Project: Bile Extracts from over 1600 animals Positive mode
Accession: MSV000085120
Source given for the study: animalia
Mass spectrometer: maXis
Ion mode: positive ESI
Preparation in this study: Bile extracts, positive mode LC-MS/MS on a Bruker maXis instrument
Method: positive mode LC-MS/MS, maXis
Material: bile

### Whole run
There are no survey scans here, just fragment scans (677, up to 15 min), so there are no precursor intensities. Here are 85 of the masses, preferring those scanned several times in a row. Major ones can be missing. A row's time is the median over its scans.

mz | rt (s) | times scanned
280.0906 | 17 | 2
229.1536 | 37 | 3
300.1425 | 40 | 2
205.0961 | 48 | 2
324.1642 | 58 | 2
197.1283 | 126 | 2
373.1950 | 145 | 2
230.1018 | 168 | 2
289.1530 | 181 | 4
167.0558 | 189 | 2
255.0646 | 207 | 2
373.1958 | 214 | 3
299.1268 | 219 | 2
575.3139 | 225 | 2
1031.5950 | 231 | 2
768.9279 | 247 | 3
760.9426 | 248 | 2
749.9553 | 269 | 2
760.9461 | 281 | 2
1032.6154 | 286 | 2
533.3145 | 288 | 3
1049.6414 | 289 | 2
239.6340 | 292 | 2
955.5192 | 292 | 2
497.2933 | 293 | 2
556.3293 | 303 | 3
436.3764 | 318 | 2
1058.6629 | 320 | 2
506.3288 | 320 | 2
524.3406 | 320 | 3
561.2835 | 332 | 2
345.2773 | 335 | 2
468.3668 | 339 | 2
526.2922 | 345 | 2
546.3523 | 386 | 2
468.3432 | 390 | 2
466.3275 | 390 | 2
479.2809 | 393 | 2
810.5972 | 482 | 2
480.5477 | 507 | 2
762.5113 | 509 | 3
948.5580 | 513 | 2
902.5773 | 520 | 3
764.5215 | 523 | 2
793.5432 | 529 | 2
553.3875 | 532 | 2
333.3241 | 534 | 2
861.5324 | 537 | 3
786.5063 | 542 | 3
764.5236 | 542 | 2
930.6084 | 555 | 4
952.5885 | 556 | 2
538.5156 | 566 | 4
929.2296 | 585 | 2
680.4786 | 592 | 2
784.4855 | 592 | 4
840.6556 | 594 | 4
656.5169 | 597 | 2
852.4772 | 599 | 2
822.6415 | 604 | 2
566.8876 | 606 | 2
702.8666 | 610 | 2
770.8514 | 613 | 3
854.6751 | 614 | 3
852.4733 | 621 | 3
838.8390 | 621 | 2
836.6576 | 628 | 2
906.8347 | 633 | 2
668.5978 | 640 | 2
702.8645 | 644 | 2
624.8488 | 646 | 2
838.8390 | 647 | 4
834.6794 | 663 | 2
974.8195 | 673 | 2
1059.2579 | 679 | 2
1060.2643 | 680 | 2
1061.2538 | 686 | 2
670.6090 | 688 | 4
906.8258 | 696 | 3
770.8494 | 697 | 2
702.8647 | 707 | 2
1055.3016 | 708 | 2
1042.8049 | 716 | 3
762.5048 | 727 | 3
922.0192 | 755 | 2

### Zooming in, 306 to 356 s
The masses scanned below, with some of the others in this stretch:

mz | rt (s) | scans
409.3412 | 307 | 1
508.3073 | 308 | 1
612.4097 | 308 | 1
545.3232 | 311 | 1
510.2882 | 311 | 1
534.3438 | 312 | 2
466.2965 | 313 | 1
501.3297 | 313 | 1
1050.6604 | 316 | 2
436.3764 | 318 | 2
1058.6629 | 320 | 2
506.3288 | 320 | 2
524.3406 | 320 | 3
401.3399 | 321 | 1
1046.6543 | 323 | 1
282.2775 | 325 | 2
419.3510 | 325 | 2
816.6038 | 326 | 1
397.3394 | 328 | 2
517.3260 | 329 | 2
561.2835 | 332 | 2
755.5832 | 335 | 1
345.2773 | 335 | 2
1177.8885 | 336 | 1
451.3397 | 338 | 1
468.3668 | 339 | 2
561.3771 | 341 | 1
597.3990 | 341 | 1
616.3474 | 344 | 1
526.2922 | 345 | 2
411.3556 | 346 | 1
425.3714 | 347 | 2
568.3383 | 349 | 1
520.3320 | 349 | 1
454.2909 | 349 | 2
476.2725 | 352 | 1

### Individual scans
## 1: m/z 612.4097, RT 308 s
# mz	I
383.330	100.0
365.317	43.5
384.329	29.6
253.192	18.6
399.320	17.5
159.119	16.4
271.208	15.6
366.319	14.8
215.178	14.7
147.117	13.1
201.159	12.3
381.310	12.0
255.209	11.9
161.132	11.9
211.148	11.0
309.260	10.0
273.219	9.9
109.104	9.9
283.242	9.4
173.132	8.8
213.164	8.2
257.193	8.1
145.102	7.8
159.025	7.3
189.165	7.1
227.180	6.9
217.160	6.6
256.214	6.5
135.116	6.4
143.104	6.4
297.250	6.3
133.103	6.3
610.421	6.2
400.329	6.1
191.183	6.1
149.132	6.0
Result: Best ion formula, uncertain: C33H58NO9+. Estimated probability 0.57. Likely class: Steroids and steroid derivatives.

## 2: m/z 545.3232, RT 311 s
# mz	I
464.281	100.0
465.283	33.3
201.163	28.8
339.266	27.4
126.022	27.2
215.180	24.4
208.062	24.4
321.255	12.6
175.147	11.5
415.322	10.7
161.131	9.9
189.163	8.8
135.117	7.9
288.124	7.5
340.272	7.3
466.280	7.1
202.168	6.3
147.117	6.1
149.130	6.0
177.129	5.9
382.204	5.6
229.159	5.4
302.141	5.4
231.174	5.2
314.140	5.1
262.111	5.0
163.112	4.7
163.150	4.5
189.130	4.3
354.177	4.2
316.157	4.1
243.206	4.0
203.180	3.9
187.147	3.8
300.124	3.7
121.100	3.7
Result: Likely formula C27H45NO7S ([M+NH4]+, ion C27H49N2O7S+). Estimated probability 0.94.
Ranked candidates for C27H45NO7S [M+NH4]+:
9% CC(CCC(=O)NCCS(=O)(=O)O)C1CCC2C3C(O)CC4CC(OC=O)CCC4(C)C3CCC12C (in silico)
6% CC(CCC(=O)NCCS(=O)(=O)O)C1CCC2C3C(OC=O)CC4CC(O)CCC4(C)C3CCC12C (in silico)
85% not listed

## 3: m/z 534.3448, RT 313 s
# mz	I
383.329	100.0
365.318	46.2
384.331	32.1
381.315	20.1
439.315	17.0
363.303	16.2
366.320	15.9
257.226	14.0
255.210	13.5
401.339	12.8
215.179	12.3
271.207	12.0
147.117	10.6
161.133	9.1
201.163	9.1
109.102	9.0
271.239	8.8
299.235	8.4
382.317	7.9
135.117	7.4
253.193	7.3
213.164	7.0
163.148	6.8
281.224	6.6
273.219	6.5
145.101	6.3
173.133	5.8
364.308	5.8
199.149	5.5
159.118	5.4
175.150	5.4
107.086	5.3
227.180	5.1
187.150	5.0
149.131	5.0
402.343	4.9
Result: Ion formula C27H52NO7S+; adduct and structure open. A better scan would help confirm this.

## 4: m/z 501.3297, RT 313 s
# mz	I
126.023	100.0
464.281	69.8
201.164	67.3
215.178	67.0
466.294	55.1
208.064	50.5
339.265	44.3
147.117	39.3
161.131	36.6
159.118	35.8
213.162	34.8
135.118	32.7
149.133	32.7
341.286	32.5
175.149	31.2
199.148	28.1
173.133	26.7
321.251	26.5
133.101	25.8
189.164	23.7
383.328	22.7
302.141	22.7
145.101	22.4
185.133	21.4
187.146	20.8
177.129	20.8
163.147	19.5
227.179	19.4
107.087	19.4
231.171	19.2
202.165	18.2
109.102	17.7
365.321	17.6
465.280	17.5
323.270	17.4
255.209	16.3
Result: Likely Taurolithocholic acid, CC(CCC(=O)NCCS(=O)(=O)O)C1CCC2C3CCC4CC(O)CCC4(C)C3CCC12C or a close isomer (C26H45NO5S, [M+NH4]+). A better scan would help confirm this. Estimated probability 0.72.
Ranked candidates for C26H45NO5S [M+NH4]+:
31% Taurolithocholic acid, CC(CCC(=O)NCCS(=O)(=O)O)C1CCC2C3CCC4CC(O)CCC4(C)C3CCC12C
69% not listed

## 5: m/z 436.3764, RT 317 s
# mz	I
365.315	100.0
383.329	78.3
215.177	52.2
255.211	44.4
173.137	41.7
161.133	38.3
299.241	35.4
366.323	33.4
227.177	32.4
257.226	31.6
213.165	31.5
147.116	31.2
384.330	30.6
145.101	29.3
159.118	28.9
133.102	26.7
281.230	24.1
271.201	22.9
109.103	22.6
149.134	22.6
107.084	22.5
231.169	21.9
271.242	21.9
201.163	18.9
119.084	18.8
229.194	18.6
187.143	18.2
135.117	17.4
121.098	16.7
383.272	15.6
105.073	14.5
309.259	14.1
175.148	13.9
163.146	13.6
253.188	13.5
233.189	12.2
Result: Ion formula C27H50NO3+; adduct and structure open. A better scan would help confirm this. Some main peaks are unassigned, so the spectrum may be mixed.

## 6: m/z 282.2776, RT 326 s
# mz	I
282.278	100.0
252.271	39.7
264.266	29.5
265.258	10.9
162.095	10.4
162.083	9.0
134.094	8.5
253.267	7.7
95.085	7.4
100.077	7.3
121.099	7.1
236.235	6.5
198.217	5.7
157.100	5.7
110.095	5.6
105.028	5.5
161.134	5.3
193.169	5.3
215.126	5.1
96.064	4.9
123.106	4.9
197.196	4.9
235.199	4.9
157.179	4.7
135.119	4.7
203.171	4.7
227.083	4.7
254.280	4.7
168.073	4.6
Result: Ion formula C18H36NO+; adduct and structure open.

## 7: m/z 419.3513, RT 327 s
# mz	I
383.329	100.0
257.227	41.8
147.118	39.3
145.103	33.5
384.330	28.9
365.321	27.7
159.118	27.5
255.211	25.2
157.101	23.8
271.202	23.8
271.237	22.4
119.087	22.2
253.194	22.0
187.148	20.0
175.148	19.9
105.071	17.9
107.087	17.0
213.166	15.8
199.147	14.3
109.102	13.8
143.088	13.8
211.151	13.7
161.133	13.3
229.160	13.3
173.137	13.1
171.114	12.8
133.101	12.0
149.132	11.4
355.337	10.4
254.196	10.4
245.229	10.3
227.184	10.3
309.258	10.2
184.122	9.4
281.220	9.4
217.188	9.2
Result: Ion formula C27H47O3+; adduct and structure open. A better scan would help confirm this.

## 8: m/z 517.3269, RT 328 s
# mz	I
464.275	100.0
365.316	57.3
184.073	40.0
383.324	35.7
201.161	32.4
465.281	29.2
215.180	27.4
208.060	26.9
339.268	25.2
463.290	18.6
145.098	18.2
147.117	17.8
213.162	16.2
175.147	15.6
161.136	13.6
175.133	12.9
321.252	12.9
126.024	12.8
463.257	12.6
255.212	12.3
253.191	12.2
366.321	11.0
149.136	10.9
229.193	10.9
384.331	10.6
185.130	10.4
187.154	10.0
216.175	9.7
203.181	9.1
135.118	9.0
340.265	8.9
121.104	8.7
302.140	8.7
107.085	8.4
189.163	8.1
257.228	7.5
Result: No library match. Ranked ion formulas (unconfirmed): C29H45N2O6+, score 0.14. By mass alone: 147.117 C11H15+, 107.085 C8H11+.

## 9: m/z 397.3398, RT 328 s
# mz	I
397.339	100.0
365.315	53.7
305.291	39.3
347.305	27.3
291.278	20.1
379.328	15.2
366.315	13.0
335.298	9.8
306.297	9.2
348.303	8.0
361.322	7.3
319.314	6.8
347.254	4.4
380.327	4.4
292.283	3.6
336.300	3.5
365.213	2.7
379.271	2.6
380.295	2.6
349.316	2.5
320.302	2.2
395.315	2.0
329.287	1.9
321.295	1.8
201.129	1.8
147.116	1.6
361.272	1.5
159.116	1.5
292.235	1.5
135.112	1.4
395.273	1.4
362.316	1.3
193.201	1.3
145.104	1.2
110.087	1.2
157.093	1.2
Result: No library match. No formula scored well. Losses from the precursor: H2O to 379.328, CH4O to 365.315.

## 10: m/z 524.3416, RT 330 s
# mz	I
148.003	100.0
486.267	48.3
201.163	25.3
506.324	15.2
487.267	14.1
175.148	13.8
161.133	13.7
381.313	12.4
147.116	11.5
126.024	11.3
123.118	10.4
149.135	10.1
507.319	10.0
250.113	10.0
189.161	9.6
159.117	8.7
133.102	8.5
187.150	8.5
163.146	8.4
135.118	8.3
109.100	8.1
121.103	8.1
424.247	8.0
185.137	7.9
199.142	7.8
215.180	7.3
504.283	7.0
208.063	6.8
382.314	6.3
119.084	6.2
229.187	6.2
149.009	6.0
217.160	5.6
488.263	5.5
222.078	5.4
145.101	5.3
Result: Likely formula C29H51NO6S ([M+H-H2O]+, ion C29H50NO5S+). Estimated probability 0.76. Likely class: Steroids and steroid derivatives. A better scan would help confirm this.
Ranked candidates for C29H51NO6S [M+H-H2O]+:
22% 3alpha,7alpha-dihydroxy-5beta-cholestan-26-oyl taurine, CC(CCCC(C)C1CCC2C3C(O)CC4CC(O)CCC4(C)C3CCC12C)C(=O)NCCS(=O)(=O)O
78% not listed

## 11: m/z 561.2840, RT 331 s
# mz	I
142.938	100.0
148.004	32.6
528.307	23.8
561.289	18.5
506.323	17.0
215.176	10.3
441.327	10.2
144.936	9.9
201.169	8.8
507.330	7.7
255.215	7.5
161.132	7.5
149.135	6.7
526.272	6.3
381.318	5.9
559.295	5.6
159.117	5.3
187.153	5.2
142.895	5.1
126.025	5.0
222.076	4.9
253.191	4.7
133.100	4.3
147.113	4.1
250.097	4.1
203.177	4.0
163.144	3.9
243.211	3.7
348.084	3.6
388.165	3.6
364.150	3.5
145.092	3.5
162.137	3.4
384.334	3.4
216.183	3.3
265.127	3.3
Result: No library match. No formula scored well. By mass alone: 161.132 C12H17+, 159.117 C12H15+.

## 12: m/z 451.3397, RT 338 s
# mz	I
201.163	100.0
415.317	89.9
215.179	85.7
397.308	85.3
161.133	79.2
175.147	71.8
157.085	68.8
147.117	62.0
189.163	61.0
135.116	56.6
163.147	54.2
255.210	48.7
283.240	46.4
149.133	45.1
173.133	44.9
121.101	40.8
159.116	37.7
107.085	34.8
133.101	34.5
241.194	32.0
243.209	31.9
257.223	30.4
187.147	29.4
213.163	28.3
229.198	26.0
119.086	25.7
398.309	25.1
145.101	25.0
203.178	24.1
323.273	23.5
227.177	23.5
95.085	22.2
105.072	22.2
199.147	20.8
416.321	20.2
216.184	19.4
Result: Level 2: C27H46O5 | [M+H]+ | CC(CCC(O)C(C)C(=O)O)C1CCC2C3C(O)CC4CC(O)CCC4(C)C3CCC12C A positional isomer or stereoisomer could give the same spectrum.

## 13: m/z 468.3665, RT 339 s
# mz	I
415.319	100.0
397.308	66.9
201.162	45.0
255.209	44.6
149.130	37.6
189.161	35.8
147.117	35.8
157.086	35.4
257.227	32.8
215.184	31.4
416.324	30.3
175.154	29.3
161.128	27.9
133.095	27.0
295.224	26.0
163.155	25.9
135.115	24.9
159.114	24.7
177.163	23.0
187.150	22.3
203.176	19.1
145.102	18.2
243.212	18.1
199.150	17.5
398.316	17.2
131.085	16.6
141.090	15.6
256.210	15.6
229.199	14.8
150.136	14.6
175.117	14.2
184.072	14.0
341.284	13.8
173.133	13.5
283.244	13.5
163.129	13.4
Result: Comes out with scan 12, and the two masses fit one molecule, C27H46O5, as [M+H]+ there and [M+NH4]+ here. So this ion is probably C27H50NO5+.

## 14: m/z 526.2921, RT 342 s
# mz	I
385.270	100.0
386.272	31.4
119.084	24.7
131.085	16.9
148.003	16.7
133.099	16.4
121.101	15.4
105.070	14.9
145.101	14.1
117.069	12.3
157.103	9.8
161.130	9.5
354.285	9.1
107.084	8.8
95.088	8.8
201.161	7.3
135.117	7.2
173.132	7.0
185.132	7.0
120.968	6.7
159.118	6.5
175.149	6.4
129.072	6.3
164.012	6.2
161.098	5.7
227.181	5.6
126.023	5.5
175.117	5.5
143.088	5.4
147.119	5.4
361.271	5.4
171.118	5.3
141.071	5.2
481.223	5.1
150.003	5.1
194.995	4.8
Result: LPE 22:6, C27H44NO7P, [M+H]+; lysophosphatidylethanolamine by its class-specific fragments. The chain is known only by its carbons and double bonds.

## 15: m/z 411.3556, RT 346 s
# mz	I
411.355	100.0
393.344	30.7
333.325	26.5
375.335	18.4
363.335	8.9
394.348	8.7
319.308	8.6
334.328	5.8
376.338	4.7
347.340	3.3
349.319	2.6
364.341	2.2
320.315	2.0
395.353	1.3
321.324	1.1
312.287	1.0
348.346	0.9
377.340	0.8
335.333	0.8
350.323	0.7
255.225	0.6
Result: Best ion formula, uncertain: C24H47N2O3+. Estimated probability 0.80.

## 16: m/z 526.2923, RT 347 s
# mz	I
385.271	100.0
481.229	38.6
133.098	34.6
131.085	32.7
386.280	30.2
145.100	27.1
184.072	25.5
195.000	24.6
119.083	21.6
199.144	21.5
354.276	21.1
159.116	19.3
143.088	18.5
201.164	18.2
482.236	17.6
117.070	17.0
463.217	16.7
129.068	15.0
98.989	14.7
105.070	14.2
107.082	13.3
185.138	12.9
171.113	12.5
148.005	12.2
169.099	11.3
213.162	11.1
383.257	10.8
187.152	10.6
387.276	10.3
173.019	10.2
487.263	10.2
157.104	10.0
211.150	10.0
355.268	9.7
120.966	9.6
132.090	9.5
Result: Best ion formula, uncertain: C27H45NO7P+.

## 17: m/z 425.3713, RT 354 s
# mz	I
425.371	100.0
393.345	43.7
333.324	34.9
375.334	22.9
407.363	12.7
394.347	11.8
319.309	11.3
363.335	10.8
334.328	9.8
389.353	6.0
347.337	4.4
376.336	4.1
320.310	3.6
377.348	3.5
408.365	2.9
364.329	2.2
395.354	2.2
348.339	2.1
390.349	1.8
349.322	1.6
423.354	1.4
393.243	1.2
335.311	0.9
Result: Ion C25H49N2O3+; neutral C25H48N2O3, RDBE 3; structure open.

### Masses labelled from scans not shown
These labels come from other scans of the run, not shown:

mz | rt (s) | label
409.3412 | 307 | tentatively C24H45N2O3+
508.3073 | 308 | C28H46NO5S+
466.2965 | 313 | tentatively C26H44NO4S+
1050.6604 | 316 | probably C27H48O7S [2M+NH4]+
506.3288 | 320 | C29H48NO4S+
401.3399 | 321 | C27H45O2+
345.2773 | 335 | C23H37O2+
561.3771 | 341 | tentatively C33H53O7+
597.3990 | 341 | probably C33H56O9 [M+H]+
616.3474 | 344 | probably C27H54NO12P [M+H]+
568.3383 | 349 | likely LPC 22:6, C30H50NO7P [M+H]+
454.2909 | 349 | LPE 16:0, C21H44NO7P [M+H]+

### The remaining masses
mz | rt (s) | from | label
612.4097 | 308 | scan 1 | tentatively C33H58NO9+
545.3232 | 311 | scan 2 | probably C27H45NO7S [M+NH4]+
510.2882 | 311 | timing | probably [M+H-H2O]+ of the molecule that gives 545.3232 (C27H45NO7S)
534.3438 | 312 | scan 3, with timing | probably [M+NH4]+ of the molecule that gives 1050.6604 (C27H48O7S)
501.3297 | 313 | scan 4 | likely Taurolithocholic acid or an isomer, C26H45NO5S [M+NH4]+
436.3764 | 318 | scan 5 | probably C27H50NO3+ (the spectrum may be mixed)
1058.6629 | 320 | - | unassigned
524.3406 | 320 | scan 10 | probably C29H51NO6S [M+H-H2O]+
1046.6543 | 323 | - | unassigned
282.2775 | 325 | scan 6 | probably C18H36NO+
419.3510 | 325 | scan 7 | probably C27H47O3+
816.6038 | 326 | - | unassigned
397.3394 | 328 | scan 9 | unassigned
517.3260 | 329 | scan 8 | unassigned
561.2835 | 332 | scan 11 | unassigned
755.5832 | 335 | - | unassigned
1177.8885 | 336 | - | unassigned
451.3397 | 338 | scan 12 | putatively CC(CCC(O)C(C)C(=O)O)C1CCC2C3C(O)CC4CC(O)CCC4(C)C3CCC12C, C27H46O5 [M+H]+
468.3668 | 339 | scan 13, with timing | probably [M+NH4]+ of the molecule that gives 451.3397 (C27H46O5)
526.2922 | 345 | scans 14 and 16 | LPE 22:6, C27H44NO7P [M+H]+
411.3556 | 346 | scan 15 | tentatively C24H47N2O3+
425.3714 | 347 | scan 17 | C25H49N2O3+
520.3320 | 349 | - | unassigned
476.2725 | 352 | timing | probably [M+Na]+ of the molecule that gives 454.2909 (LPE 16:0)

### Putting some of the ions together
- At 311 s, 2 masses probably come from one molecule, C27H45NO7S: 545.3232 [M+NH4]+ and 510.2882 [M+H-H2O]+.
- At 316 s, 2 masses probably come from one molecule, C27H48O7S: 1050.6604 [2M+NH4]+ and 534.3438 [M+NH4]+.
- At 338 s, 2 masses probably come from one molecule, putatively CC(CCC(O)C(C)C(=O)O)C1CCC2C3C(O)CC4CC(O)CCC4(C)C3CCC12C (C27H46O5): 451.3397 [M+H]+ and 468.3668 [M+NH4]+.
- At 349 s, 2 masses probably come from one molecule, LPE 16:0 (C21H44NO7P): 454.2909 [M+H]+ and 476.2725 [M+Na]+.